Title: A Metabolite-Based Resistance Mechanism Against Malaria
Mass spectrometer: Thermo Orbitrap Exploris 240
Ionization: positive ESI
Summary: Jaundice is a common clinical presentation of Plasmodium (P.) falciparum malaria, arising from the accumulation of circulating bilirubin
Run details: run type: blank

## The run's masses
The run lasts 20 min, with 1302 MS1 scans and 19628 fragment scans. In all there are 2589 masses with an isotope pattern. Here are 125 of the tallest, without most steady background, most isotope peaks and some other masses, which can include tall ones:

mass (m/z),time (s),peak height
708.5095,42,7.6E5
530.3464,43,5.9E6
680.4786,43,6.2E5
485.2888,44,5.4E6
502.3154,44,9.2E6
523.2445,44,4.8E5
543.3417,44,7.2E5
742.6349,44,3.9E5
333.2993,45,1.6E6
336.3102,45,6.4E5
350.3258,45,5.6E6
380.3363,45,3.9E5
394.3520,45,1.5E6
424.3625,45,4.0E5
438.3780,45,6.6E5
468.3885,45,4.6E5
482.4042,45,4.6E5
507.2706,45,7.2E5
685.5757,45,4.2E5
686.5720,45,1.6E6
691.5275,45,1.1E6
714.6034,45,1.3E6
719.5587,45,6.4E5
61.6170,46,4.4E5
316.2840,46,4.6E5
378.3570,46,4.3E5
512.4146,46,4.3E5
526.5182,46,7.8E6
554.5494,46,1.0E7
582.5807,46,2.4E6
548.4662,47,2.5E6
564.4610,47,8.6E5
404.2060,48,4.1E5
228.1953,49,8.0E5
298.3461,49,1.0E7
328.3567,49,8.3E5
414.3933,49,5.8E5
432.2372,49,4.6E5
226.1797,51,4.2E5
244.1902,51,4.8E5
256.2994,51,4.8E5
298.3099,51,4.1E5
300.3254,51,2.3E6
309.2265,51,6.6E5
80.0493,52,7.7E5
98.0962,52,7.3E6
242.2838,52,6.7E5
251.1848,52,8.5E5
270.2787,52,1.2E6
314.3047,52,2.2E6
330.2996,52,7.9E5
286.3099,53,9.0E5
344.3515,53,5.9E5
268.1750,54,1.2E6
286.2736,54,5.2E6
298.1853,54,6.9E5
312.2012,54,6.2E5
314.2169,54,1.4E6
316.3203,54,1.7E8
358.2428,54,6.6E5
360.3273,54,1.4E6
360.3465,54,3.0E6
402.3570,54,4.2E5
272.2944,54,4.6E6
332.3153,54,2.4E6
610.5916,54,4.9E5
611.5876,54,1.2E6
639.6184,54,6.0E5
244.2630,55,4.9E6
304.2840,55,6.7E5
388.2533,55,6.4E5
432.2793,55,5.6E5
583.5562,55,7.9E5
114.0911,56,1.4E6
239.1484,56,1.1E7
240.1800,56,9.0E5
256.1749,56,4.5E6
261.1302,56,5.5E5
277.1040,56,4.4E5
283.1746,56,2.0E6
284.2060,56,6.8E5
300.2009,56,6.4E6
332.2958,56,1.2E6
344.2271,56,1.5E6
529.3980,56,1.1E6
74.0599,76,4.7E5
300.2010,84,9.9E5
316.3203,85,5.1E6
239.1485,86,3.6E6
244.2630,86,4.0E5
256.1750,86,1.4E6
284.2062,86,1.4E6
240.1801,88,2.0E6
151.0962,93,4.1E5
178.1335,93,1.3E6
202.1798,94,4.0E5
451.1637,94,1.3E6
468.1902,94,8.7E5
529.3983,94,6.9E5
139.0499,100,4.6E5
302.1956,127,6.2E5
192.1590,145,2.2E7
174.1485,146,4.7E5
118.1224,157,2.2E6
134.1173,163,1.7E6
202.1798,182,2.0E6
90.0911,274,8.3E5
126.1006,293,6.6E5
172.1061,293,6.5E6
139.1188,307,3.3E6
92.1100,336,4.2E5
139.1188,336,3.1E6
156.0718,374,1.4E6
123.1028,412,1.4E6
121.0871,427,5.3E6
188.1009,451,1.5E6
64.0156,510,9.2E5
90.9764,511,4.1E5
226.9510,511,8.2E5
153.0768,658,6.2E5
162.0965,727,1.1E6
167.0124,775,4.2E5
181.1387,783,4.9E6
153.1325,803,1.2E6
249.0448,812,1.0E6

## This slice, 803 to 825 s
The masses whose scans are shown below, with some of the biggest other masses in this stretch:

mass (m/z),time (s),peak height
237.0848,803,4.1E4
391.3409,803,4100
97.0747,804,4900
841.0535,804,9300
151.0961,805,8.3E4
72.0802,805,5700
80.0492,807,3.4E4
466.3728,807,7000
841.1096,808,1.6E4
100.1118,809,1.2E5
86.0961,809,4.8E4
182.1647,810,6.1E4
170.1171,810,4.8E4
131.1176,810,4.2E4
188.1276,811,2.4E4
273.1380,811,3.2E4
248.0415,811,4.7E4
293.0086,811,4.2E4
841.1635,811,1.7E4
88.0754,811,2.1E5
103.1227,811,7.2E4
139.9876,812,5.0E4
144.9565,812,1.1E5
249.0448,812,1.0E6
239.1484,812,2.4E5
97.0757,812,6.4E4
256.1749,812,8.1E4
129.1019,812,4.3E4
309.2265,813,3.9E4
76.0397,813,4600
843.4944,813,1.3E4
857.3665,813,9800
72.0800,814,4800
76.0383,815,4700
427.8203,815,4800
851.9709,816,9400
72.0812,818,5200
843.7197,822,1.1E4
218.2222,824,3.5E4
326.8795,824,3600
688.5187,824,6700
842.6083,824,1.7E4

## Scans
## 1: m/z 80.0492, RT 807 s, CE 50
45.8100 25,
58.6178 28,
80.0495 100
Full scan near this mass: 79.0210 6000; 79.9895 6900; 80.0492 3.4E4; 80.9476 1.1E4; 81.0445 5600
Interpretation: Tentative composition C5H6N+. Possibly formed in the source.

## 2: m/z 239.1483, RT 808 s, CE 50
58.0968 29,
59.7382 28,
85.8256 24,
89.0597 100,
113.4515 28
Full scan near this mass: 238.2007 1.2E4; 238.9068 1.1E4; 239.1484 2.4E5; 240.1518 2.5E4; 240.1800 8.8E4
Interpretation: Ion formula C10H23O6+; adduct and structure open. This scan alone may not settle the call. Much of the strong signal is not assigned to this ion.

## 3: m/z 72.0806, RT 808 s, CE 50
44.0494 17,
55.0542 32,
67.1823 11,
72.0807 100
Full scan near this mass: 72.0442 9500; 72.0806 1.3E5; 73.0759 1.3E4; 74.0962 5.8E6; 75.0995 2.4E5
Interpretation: Likely formula C4H9N ([M+H]+, ion C4H10N+). Estimated probability 0.88.
Structure candidates for C4H9N [M+H]+, most likely first:
- Pyrrolidine, C1CCNC1, p=18%
- butan-1-imine, CCCC=N, p=3%
- something else, p=79%
Annotated peaks:
- 44.0494 C2H6N+
- 55.0542 C4H7+
- 72.0807 C4H10N+ (precursor)

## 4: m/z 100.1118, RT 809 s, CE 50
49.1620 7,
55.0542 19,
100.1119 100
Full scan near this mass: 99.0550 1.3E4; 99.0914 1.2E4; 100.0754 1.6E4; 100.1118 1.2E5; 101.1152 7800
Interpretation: Ion formula C6H14N+; adduct and structure open. This scan alone may not settle the call. Estimated probability 0.98.
Annotated peaks:
- 55.0542 C4H7+
- 100.1119 C6H14N+ (precursor)

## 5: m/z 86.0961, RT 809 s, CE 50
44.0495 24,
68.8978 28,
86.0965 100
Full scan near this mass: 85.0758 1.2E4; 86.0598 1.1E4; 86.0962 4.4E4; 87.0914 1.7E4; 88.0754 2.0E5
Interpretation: Ion formula C5H12N+; adduct and structure open. This scan alone may not settle the call.

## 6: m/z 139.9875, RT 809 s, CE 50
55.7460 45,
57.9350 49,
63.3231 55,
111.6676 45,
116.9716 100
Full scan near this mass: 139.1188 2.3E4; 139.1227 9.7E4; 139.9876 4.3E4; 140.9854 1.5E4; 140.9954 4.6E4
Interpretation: Reads as inorganic or metal-containing ion. This scan alone may not settle the call. Estimated probability 0.78.

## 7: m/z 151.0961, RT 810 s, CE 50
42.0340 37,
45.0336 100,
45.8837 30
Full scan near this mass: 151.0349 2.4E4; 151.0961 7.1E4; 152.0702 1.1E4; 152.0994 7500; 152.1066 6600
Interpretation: [M+H]+ of C6H14O4; a weak lead is Triethylene glycol, OCCOCCOCCO or something close to it. Estimated probability 0.52. Class: Organooxygen compounds.
Structure candidates for C6H14O4 [M+H]+, most likely first:
- Triethylene glycol, OCCOCCOCCO, p=45%
- something else, p=55%
Annotated peaks:
- 45.0336 C2H5O+

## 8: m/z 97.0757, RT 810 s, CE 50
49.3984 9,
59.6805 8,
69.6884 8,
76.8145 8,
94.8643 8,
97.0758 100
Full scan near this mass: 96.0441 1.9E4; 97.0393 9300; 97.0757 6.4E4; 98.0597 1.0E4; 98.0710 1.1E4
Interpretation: Tentative composition C5H9N2+. This scan alone may not settle the call.

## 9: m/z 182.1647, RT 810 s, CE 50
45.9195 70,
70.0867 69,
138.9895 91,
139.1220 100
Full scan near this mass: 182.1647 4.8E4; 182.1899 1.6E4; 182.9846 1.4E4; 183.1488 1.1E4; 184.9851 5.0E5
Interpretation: Tentative composition C10H20N3+. This scan alone may not settle the call. Much of the strong signal is not assigned to this ion.

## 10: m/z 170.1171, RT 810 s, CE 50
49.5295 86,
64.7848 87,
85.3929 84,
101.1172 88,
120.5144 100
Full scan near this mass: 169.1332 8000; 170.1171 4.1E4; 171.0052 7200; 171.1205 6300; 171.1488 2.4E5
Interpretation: Ion formula C9H16NO2+; adduct and structure open. This scan alone may not settle the call. Much of the strong signal is not assigned to this ion.

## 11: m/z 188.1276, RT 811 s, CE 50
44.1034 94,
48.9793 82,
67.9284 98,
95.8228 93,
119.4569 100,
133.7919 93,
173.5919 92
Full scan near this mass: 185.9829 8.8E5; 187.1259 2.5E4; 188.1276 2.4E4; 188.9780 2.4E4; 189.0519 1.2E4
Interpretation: Tentative composition C9H18NO3+. This ion alone may not settle the call. Much of the strong signal is not assigned to this ion. The spectrum may be mixed.

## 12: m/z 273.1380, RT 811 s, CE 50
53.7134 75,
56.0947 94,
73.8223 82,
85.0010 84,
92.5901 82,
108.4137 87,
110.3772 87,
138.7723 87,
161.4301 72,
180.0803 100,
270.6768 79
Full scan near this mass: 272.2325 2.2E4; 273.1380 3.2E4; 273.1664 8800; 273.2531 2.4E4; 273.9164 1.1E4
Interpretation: Ion formula C19H17N2+; adduct and structure open. This scan alone may not settle the call. Much of the strong signal is not assigned to this ion. The spectrum may be mixed.

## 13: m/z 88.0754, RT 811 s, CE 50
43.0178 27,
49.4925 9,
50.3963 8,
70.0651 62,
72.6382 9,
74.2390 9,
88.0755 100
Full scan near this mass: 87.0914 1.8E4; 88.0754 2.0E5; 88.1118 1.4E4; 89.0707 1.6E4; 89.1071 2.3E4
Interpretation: Likely formula C4H9NO ([M+H]+, ion C4H10NO+). Estimated probability 0.88.
Structure candidates for C4H9NO [M+H]+, most likely first:
- Dimethylacetamide, CC(=O)N(C)C, p=12%
- 3-aminobutan-2-one, CC(=O)C(C)N, p=7%
- pyrrolidin-3-ol, OC1CCNC1, p=4%
- 2-(1-Aziridinyl)ethanol, OCCN1CC1, p=3%
- something else, p=74%
Annotated peaks:
- 43.0178 C2H3O+
- 70.0651 C4H8N+
- 88.0755 C4H10NO+ (precursor)

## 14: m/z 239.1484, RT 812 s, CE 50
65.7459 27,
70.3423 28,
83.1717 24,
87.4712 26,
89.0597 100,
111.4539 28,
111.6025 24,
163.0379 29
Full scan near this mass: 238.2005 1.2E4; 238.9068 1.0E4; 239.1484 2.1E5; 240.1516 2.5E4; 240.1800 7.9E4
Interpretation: Ion formula C10H23O6+; adduct and structure open. This scan alone may not settle the call. Much of the strong signal is not assigned to this ion.

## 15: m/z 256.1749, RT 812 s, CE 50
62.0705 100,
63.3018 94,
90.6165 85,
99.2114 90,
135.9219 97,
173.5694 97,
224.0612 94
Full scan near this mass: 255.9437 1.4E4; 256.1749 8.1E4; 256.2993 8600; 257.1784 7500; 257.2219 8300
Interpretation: Tentative composition C10H26NO6+. This ion alone may not settle the call. Much of the strong signal is not assigned to this ion.

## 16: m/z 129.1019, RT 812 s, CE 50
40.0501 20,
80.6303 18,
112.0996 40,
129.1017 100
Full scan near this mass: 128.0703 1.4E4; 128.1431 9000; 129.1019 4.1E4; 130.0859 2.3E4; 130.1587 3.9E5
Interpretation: Ion formula C6H13N2O+; adduct and structure open. This scan alone may not settle the call. Estimated probability 0.97.
Structure candidates for C6H12N2O [M+H]+, most likely first:
- 1-oxido-4-aza-1-azoniabicyclo[2.2.2]octane, [O-][N+]12CCN(CC1)CC2, p=32%
- something else, p=68%

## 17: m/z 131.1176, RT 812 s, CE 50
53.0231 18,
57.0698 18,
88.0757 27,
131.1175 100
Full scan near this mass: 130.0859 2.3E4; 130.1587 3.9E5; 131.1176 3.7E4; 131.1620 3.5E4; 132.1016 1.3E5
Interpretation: Likely formula C6H14N2O ([M+H]+, ion C6H15N2O+). Estimated probability 0.78. The spectrum may be mixed.
Annotated peaks:
- 57.0698 C4H9+
- 88.0757 C4H10NO+
- 131.1175 C6H15N2O+ (precursor)

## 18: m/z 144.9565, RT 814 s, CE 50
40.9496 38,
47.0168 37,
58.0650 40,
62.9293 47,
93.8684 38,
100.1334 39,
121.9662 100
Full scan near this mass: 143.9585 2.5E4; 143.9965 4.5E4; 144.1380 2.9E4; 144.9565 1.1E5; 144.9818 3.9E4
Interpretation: Reads as inorganic or metal-containing ion. Estimated probability 0.80.

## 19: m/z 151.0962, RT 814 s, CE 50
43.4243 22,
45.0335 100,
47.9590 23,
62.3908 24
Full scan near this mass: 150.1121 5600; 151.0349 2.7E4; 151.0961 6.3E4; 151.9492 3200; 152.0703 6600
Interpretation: Ion formula C6H15O4+; adduct and structure open. This scan alone may not settle the call. Estimated probability 0.97.
Structure candidates for C6H14O4 [M+H]+, most likely first:
- Triethylene glycol, OCCOCCOCCO, p=10%
- 2,4-dimethoxybutane-1,3-diol, COCC(O)C(CO)OC, p=3%
- something else, p=87%
Annotated peaks:
- 45.0335 C2H5O+

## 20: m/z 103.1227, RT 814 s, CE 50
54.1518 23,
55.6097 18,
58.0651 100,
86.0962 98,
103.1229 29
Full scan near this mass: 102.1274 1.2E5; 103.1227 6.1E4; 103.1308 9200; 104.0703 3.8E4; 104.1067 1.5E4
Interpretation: Likely formula C5H14N2 ([M+H]+, ion C5H15N2+). Estimated probability 0.99. Class: Organonitrogen compounds.
Structure candidates for C5H14N2 [M+H]+, most likely first:
- Dimethylaminopropylamine, CN(C)CCCN, p=43%
- N'-ethylpropane-1,3-diamine, CCNCCCN, p=5%
- something else, p=52%
Annotated peaks:
- 58.0651 C3H8N+
- 86.0962 C5H12N+
- 103.1229 C5H15N2+ (precursor)

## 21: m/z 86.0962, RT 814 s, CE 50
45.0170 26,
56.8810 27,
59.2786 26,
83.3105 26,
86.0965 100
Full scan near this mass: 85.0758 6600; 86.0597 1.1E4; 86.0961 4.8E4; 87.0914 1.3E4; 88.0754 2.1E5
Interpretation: Ion formula C5H12N+; adduct and structure open. This scan alone may not settle the call. Much of the strong signal is not assigned to this ion.

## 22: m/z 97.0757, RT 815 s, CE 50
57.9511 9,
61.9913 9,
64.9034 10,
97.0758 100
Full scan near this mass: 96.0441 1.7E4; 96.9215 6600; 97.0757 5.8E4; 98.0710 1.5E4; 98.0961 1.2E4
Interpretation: Ion formula C5H9N2+; adduct and structure open. This scan alone may not settle the call.

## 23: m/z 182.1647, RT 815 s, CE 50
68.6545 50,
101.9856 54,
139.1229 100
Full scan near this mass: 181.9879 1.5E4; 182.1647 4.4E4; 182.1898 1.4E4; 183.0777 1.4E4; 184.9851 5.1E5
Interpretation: Tentative composition C10H20N3+. The spectrum may be mixed.

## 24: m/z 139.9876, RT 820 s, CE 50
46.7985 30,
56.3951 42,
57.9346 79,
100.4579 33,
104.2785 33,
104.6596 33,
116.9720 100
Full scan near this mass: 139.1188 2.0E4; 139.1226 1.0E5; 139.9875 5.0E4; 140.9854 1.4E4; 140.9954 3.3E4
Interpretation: Reads as inorganic or metal-containing ion. Estimated probability 0.80.

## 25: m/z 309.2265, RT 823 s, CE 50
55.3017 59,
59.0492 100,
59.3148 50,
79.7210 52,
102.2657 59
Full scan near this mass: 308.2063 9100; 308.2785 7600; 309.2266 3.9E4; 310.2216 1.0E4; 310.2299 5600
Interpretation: Tentative composition C15H33O6+. This scan alone may not settle the call. Much of the strong signal is not assigned to this ion.

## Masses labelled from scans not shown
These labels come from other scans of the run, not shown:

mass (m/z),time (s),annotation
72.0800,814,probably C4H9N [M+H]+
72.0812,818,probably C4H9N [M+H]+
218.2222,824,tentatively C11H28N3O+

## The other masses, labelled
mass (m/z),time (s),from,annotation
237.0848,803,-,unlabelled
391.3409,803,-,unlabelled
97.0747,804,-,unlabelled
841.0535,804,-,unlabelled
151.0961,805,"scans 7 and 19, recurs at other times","tentatively Triethylene glycol or an isomer, C6H14O4 [M+H]+, usually a lab contaminant (perhaps background, or a peak's tail)"
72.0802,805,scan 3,probably C4H9N [M+H]+
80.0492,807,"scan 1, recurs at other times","tentatively C5H6N+ (perhaps background, or a peak's tail)"
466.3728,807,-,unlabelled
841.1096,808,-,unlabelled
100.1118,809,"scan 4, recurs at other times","probably C6H14N+ (perhaps background, or a peak's tail)"
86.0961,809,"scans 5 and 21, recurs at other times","probably C5H12N+ (perhaps background, or a peak's tail)"
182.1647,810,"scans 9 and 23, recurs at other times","tentatively C10H20N3+ (the spectrum may be mixed) (perhaps background, or a peak's tail)"
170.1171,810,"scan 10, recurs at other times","probably C9H16NO2+ (the spectrum may be mixed) (perhaps background, or a peak's tail)"
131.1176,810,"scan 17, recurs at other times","probably C6H14N2O [M+H]+ (the spectrum may be mixed) (perhaps background, or a peak's tail)"
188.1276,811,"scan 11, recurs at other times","tentatively C9H18NO3+ (the spectrum may be mixed) (perhaps background, or a peak's tail)"
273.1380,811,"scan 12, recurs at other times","probably C19H17N2+ (the spectrum may be mixed) (perhaps background, or a peak's tail)"
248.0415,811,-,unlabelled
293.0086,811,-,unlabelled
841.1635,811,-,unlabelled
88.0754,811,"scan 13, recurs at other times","probably C4H9NO [M+H]+ (perhaps background, or a peak's tail)"
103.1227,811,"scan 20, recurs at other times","probably C5H14N2 [M+H]+ (perhaps background, or a peak's tail)"
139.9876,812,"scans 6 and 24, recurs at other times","probably an inorganic or metal-containing ion (perhaps background, or a peak's tail)"
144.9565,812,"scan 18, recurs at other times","probably an inorganic or metal-containing ion (perhaps background, or a peak's tail)"
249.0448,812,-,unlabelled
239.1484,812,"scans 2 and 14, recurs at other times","probably C10H23O6+ (the spectrum may be mixed) (perhaps background, or a peak's tail)"
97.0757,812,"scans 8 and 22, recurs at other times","tentatively C5H9N2+ (perhaps background, or a peak's tail)"
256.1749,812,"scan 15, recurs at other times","tentatively C10H26NO6+ (the spectrum may be mixed) (perhaps background, or a peak's tail)"
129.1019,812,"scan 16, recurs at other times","probably C6H13N2O+ (perhaps background, or a peak's tail)"
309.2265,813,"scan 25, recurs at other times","tentatively C15H33O6+ (the spectrum may be mixed) (perhaps background, or a peak's tail)"
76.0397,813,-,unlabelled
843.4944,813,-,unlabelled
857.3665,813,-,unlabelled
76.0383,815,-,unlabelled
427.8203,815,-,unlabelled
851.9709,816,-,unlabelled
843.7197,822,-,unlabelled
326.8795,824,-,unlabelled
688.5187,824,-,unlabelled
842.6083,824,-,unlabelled